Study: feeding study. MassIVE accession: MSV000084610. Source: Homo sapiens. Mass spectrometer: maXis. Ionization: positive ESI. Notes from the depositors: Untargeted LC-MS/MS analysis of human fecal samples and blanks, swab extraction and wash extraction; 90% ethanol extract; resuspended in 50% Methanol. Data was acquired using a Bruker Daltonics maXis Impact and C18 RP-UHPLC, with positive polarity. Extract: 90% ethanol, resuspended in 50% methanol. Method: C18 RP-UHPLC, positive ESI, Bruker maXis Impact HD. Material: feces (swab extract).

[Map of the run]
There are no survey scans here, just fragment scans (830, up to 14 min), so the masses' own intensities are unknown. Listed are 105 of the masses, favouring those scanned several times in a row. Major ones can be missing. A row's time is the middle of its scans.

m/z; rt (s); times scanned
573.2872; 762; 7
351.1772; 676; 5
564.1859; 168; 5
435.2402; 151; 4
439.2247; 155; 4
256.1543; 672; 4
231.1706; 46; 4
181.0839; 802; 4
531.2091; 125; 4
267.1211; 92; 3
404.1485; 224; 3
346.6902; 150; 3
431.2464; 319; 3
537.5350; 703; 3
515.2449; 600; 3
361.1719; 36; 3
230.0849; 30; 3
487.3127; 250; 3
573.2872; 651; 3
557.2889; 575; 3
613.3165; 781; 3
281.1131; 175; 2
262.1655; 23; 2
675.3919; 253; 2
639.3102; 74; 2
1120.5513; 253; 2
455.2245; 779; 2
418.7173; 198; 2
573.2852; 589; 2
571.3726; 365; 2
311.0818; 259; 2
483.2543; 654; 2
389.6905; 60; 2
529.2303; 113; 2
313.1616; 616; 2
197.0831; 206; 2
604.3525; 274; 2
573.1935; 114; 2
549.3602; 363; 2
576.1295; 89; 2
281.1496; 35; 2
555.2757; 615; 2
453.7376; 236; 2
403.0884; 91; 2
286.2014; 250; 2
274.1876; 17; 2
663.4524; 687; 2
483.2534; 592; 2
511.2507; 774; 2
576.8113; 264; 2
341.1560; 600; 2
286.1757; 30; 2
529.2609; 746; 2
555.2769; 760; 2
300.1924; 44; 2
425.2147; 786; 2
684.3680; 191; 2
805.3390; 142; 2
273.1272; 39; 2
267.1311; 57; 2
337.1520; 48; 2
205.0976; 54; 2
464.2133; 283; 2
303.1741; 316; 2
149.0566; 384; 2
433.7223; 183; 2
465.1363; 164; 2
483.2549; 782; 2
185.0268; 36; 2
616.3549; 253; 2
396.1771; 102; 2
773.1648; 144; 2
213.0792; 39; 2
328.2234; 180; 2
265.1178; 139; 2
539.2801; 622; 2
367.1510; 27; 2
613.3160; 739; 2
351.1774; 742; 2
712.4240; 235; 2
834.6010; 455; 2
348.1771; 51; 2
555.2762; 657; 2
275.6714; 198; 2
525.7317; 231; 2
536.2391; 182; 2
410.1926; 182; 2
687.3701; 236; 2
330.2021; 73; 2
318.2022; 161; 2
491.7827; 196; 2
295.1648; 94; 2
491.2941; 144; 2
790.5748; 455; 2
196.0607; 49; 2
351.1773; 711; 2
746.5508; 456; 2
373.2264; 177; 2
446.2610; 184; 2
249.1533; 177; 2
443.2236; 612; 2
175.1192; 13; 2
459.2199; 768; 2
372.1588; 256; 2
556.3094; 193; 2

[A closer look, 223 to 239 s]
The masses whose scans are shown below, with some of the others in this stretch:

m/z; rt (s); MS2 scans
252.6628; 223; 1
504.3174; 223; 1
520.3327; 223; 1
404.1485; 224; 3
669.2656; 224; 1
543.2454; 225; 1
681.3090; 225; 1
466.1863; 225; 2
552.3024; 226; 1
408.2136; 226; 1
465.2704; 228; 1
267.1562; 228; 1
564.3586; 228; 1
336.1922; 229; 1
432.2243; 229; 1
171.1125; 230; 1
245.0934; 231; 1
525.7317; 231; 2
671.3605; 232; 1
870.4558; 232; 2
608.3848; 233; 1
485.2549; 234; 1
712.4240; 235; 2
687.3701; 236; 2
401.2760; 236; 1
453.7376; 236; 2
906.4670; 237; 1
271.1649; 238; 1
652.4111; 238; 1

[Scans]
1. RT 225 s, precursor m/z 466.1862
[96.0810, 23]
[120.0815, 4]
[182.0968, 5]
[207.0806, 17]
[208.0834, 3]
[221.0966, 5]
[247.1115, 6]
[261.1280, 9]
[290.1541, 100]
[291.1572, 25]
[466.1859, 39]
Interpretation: Losses from the precursor: C6H8O6 to 290.1541. Fragments with one fitting formula: 96.0810 C6H10N+.

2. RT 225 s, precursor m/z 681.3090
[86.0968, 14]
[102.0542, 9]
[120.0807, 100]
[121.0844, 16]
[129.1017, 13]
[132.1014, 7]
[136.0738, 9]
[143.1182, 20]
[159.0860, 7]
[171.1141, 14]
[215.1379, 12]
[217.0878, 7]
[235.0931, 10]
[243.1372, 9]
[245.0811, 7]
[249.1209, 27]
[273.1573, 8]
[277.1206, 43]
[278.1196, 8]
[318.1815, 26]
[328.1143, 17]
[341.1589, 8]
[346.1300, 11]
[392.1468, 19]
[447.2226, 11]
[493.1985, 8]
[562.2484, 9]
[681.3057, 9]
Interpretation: Likely formula C30H44N6O12 ([M+H]+, ion C30H45N6O12+).
Peak assignments: 86.0968 C5H12N+; 102.0542 C4H8NO2+; 120.0807 C8H10N+; 129.1017 C6H13N2O+; 132.1014 C6H14NO2+; 143.1182 C7H15N2O+; 243.1372 C16H19O2+; 278.1196 C18H16NO2+; 318.1815 C17H24N3O3+; 392.1468 C18H22N3O7+; 493.1985 C27H29N2O7+; 681.3057 precursor

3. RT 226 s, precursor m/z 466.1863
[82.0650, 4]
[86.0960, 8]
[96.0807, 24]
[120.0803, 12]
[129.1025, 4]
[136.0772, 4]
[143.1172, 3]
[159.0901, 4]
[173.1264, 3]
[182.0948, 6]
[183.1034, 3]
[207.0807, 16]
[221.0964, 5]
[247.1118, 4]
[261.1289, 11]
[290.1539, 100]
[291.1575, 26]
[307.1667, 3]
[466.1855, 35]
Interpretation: Losses from the precursor: C6H8O6 to 290.1539. Fragments with one fitting formula: 120.0803 C8H10N+, 96.0807 C6H10N+, 86.0960 C5H12N+.

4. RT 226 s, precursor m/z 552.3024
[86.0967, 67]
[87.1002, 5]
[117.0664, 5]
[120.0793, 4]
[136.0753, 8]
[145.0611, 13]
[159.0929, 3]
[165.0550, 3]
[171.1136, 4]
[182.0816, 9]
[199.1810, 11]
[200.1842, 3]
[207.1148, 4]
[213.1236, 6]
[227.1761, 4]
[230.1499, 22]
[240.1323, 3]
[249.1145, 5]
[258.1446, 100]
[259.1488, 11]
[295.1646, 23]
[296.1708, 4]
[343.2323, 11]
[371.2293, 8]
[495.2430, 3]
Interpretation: Likely formula C26H41N5O8 ([M+H]+, ion C26H42N5O8+).
Peak assignments: 86.0967 C5H12N+; 117.0664 C4H9N2O2+; 136.0753 C8H10NO+; 145.0611 C5H9N2O3+; 171.1136 C8H15N2O2+; 182.0816 C9H12NO3+; 199.1810 C11H23N2O+; 213.1236 C10H17N2O3+; 230.1499 C10H20N3O3+; 249.1145 C15H13N4+; 258.1446 C11H20N3O4+; 295.1646 C15H23N2O4+; 343.2323 C16H31N4O4+; 371.2293 C17H31N4O5+

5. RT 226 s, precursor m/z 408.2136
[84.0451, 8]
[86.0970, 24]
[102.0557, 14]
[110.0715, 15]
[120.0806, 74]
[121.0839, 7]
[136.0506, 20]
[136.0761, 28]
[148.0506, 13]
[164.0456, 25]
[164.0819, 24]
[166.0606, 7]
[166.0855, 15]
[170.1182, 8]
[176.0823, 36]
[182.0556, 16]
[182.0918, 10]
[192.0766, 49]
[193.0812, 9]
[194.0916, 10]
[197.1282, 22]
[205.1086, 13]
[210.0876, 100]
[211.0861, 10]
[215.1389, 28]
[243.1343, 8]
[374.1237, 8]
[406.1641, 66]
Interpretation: Likely formula C20H29N3O6 ([M+H]+, ion C20H30N3O6+). A better scan would help confirm this.
Peak assignments: 84.0451 C4H6NO+; 86.0970 C5H12N+; 102.0557 C4H8NO2+; 110.0715 C5H8N3+; 120.0806 C8H10N+; 136.0506 C6H6N3O+; 136.0761 C8H10NO+; 148.0506 C7H6N3O+; 164.0456 C7H6N3O2+; 164.0819 C8H10N3O+; 166.0606 C7H8N3O2+; 166.0855 C9H12NO2+; 170.1182 C9H16NO2+; 176.0823 C9H10N3O+; 182.0556 C7H8N3O3+; 182.0918 C8H12N3O2+; 192.0766 C9H10N3O2+; 194.0916 C9H12N3O2+; 197.1282 C10H17N2O2+; 205.1086 C12H15NO2+•; 210.0876 C9H12N3O3+; 211.0861 C13H11N2O+; 215.1389 C10H19N2O3+; 243.1343 C11H19N2O4+
Candidates for C20H29N3O6 [M+H]+, with the chance of each: 0.22 Glu-Ile-Phe, CCC(C)C(NC(=O)C(N)CCC(=O)O)C(=O)NC(Cc1ccccc1)C(=O)O; 0.05 Leu-Glu-Phe, CC(C)CC(N)C(=O)NC(CCC(=O)O)C(=O)NC(Cc1ccccc1)C(=O)O; 0.04 Glu-Leu-Phe, CC(C)CC(NC(=O)C(N)CCC(=O)O)C(=O)NC(Cc1ccccc1)C(=O)O; 0.69 not listed

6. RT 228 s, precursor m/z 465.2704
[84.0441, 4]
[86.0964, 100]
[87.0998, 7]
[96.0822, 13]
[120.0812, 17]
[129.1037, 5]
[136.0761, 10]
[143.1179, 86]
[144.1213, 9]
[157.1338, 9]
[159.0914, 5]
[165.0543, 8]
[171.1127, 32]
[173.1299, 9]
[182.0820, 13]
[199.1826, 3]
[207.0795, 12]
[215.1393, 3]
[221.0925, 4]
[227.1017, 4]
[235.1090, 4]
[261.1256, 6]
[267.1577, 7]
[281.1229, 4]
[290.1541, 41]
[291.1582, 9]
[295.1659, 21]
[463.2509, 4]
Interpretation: Likely formula C23H36N4O6 ([M+H]+, ion C23H37N4O6+).
Peak assignments: 84.0441 C4H6NO+; 86.0964 C5H12N+; 120.0812 C8H10N+; 136.0761 C8H10NO+; 143.1179 C7H15N2O+; 157.1338 C8H17N2O+; 159.0914 C10H11N2+; 165.0543 C9H9O3+; 171.1127 C8H15N2O2+; 182.0820 C9H12NO3+; 207.0795 C15H11O+; 290.1541 C20H20NO+; 295.1659 C15H23N2O4+

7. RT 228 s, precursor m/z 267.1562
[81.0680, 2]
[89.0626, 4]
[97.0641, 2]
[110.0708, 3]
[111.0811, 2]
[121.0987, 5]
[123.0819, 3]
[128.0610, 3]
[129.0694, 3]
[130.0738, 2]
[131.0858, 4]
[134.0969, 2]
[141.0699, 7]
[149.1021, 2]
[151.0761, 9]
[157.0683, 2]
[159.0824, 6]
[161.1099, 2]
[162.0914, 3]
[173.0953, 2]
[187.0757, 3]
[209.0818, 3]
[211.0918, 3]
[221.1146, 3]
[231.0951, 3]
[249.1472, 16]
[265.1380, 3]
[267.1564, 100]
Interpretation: Ion formula probably C13H24NaO4+. A better scan would help confirm this.

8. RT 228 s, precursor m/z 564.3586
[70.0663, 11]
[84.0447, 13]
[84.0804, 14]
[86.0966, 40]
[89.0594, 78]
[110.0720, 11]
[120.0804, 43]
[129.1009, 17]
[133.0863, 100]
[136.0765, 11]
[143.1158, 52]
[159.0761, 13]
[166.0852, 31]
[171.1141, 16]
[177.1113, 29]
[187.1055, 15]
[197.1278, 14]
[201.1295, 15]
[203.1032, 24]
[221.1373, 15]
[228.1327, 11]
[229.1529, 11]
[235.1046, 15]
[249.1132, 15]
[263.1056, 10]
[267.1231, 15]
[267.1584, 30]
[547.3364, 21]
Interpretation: Ion formula probably C24H54NO13+. Likely class: Organooxygen compounds.
Peak assignments: 89.0594 C4H9O2+; 133.0863 C6H13O3+; 166.0852 C9H12NO2+; 177.1113 C8H17O4+; 221.1373 C10H21O5+; 249.1132 C14H17O4+; 263.1056 C18H15O2+; 267.1231 C14H19O5+; 267.1584 C15H23O4+; 547.3364 C24H51O13+

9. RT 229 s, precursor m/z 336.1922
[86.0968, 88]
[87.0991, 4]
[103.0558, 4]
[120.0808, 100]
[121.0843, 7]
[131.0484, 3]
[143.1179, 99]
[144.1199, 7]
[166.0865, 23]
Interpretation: Likely formula C17H25N3O4 ([M+H]+, ion C17H26N3O4+).
Peak assignments: 86.0968 C5H12N+; 120.0808 C8H10N+; 143.1179 C7H15N2O+; 166.0865 C9H12NO2+
Candidates for C17H25N3O4 [M+H]+, with the chance of each: 0.22 Gly-Ile-Phe, CCC(C)C(NC(=O)CN)C(=O)NC(Cc1ccccc1)C(=O)O; 0.19 Gly-Leu-Phe, CC(C)CC(NC(=O)CN)C(=O)NC(Cc1ccccc1)C(=O)O; 0.59 not listed

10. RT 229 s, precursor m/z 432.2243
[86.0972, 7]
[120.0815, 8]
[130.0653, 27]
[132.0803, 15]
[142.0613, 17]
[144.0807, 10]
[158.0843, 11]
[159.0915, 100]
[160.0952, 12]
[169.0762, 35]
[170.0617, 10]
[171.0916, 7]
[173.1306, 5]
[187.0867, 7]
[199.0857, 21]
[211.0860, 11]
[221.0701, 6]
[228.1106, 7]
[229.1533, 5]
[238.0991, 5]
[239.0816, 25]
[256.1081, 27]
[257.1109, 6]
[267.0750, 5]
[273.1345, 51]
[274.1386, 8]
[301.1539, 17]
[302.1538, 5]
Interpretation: [M+H]+ of C21H29N5O5; a weak lead is CC(C)CC(NC(=O)C(Cc1c[nH]c2ccccc12)NC(=O)C(N)CC(N)=O)C(=O)O or something close to it. Likely class: Polypeptides.
Peak assignments: 86.0972 C5H12N+; 120.0815 C8H10N+; 130.0653 C9H8N+; 132.0803 C9H10N+; 142.0613 C5H8N3O2+; 144.0807 C10H10N+; 158.0843 C10H10N2+•; 159.0915 C10H11N2+; 169.0762 C11H9N2+; 171.0916 C11H11N2+; 187.0867 C11H11N2O+; 199.0857 C12H11N2O+; 211.0860 C13H11N2O+; 221.0701 C14H9N2O+; 239.0816 C14H11N2O2+; 256.1081 C14H14N3O2+; 273.1345 C14H17N4O2+; 301.1539 C17H21N2O3+

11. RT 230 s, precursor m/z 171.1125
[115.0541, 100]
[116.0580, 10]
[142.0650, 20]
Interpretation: Ion formula probably C8H15N2O2+. Much of the strong signal is not assigned to this ion.

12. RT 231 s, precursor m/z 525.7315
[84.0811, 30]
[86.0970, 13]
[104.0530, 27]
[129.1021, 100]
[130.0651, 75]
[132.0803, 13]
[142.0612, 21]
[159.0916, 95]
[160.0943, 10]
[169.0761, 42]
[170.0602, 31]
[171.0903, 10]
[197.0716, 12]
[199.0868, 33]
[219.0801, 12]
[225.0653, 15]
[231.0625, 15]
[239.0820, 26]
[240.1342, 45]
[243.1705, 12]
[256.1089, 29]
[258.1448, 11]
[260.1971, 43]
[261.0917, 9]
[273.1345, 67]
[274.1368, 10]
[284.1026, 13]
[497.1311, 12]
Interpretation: Fragments with one fitting formula: 159.0916 C10H11N2+, 132.0803 C9H10N+, 130.0651 C9H8N+, 86.0970 C5H12N+, 84.0811 C5H10N+.

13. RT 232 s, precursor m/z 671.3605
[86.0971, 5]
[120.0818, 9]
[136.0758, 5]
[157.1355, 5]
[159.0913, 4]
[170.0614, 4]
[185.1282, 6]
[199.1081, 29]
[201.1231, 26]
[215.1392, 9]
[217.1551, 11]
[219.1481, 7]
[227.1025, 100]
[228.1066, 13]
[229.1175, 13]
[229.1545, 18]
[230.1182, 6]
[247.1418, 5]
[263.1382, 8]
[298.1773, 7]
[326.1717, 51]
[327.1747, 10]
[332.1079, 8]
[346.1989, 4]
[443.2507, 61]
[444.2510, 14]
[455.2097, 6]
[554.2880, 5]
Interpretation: Fragments with one fitting formula: 120.0818 C8H10N+, 86.0971 C5H12N+.

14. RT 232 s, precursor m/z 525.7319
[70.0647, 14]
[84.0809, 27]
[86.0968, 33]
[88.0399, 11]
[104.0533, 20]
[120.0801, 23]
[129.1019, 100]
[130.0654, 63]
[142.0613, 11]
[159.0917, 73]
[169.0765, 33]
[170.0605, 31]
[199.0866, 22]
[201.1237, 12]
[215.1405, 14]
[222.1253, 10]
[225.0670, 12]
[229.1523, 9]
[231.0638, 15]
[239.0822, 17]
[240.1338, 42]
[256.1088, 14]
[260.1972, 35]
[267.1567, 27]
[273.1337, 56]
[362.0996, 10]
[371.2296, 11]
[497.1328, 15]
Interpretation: Fragments with one fitting formula: 159.0917 C10H11N2+, 130.0654 C9H8N+, 88.0399 C3H6NO2+, 86.0968 C5H12N+, 84.0809 C5H10N+, 70.0647 C4H8N+.

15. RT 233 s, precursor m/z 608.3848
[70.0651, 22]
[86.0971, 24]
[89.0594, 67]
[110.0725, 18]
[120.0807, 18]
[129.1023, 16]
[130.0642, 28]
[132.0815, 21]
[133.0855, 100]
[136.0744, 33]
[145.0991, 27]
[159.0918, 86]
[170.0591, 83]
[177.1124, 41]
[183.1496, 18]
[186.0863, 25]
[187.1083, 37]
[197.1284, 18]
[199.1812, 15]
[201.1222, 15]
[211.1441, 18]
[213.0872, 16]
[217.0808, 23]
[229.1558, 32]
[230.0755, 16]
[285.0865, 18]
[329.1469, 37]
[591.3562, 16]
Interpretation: Ion formula probably C26H58NO14+.

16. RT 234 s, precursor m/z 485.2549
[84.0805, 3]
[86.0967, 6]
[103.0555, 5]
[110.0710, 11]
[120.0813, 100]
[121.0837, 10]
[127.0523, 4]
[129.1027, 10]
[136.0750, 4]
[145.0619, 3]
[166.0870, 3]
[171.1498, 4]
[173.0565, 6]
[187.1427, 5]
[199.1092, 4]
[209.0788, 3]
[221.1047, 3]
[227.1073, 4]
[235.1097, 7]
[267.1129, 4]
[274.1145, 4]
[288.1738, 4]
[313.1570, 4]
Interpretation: Fragments with one fitting formula: 129.1027 C6H13N2O+, 120.0813 C8H10N+, 86.0967 C5H12N+.

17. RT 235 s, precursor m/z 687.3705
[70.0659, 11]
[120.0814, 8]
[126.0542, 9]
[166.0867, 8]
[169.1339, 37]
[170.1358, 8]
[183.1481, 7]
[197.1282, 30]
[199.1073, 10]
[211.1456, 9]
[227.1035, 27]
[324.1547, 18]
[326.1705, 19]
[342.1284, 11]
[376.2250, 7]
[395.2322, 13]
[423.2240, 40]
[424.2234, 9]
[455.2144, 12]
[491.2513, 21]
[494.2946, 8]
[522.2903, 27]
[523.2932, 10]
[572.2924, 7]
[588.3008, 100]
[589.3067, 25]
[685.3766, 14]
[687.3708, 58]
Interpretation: Fragments with one fitting formula: 120.0814 C8H10N+, 70.0659 C4H8N+.

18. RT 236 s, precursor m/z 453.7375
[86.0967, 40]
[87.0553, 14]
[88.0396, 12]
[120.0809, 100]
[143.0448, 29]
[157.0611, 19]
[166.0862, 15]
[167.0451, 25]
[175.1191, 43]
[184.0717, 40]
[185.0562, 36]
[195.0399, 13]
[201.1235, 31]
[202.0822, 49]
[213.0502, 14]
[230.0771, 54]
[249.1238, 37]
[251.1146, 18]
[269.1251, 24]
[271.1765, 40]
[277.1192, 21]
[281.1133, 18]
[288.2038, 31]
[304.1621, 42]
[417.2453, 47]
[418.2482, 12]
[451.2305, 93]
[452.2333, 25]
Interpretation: Fragments with one fitting formula: 143.0448 C5H7N2O3+, 120.0809 C8H10N+, 88.0396 C3H6NO2+, 87.0553 C3H7N2O+, 86.0967 C5H12N+.

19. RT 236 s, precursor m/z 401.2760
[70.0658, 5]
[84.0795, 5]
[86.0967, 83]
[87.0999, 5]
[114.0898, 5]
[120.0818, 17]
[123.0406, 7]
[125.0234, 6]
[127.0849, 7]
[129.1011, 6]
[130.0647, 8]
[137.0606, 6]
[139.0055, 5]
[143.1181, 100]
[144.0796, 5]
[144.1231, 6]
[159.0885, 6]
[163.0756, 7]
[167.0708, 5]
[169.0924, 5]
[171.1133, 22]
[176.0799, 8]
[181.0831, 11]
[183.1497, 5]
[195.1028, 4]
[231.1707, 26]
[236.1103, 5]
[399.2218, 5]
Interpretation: Likely formula C19H36N4O5 ([M+H]+, ion C19H37N4O5+).
Peak assignments: 70.0658 C4H8N+; 86.0967 C5H12N+; 120.0818 C8H10N+; 123.0406 C2H7N2O4+; 125.0234 C6H5O3+; 130.0647 C9H8N+; 137.0606 C8H9O2+; 143.1181 C7H15N2O+; 159.0885 C5H11N4O2+; 163.0756 C10H11O2+; 167.0708 C9H11O3+; 171.1133 C8H15N2O2+; 181.0831 C5H13N2O5+; 183.1497 C10H19N2O+; 195.1028 C11H15O3+; 231.1707 C11H23N2O3+

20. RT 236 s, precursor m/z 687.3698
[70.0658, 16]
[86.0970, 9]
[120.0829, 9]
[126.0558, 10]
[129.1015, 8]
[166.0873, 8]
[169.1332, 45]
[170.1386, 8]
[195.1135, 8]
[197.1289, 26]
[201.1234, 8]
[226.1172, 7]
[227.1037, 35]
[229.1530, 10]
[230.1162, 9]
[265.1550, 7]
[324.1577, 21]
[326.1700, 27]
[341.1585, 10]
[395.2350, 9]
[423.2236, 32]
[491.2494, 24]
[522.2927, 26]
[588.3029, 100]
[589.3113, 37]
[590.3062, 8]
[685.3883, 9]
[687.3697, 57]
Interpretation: Fragments with one fitting formula: 166.0873 C9H12NO2+, 126.0558 C6H8NO2+, 86.0970 C5H12N+, 70.0658 C4H8N+.

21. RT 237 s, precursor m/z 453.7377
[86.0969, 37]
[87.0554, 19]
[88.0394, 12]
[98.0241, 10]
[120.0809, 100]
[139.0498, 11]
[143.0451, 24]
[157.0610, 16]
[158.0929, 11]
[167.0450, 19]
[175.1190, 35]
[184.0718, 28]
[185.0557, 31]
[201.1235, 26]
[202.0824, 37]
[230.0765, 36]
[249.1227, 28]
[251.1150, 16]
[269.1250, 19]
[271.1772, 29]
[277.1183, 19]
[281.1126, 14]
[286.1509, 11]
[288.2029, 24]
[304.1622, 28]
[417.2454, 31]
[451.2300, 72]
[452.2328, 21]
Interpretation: Fragments with one fitting formula: 139.0498 C6H7N2O2+, 120.0809 C8H10N+, 98.0241 C4H4NO2+, 88.0394 C3H6NO2+, 87.0554 C3H7N2O+, 86.0969 C5H12N+.

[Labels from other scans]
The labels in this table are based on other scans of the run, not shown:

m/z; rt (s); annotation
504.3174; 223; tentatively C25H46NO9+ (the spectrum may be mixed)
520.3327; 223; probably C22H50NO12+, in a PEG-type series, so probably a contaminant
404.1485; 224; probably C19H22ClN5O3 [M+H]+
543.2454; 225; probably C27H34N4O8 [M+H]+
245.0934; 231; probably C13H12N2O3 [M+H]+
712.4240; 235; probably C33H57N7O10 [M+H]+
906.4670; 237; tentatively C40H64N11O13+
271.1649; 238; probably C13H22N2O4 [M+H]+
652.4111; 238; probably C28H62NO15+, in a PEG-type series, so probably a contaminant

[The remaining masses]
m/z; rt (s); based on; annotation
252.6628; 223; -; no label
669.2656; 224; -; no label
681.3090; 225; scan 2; probably C30H44N6O12 [M+H]+
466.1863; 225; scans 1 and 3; no label
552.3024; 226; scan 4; probably C26H41N5O8 [M+H]+
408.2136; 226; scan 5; probably C20H29N3O6 [M+H]+
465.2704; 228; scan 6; probably C23H36N4O6 [M+H]+
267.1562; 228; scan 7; tentatively C13H24NaO4+
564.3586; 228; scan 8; tentatively C24H54NO13+, in a PEG-type series, so probably a contaminant
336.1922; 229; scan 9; probably C17H25N3O4 [M+H]+
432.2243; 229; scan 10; tentatively CC(C)CC(NC(=O)C(Cc1c[nH]c2ccccc12)NC(=O)C(N)CC(N)=O)C(=O)O or an isomer, C21H29N5O5 [M+H]+
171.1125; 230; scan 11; tentatively C8H15N2O2+ (the spectrum may be mixed)
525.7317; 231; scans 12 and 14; no label
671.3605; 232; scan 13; no label
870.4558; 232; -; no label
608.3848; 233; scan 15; tentatively C26H58NO14+, in a PEG-type series, so probably a contaminant
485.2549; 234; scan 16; no label
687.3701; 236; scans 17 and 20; no label
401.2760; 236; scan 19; probably C19H36N4O5 [M+H]+
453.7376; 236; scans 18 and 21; no label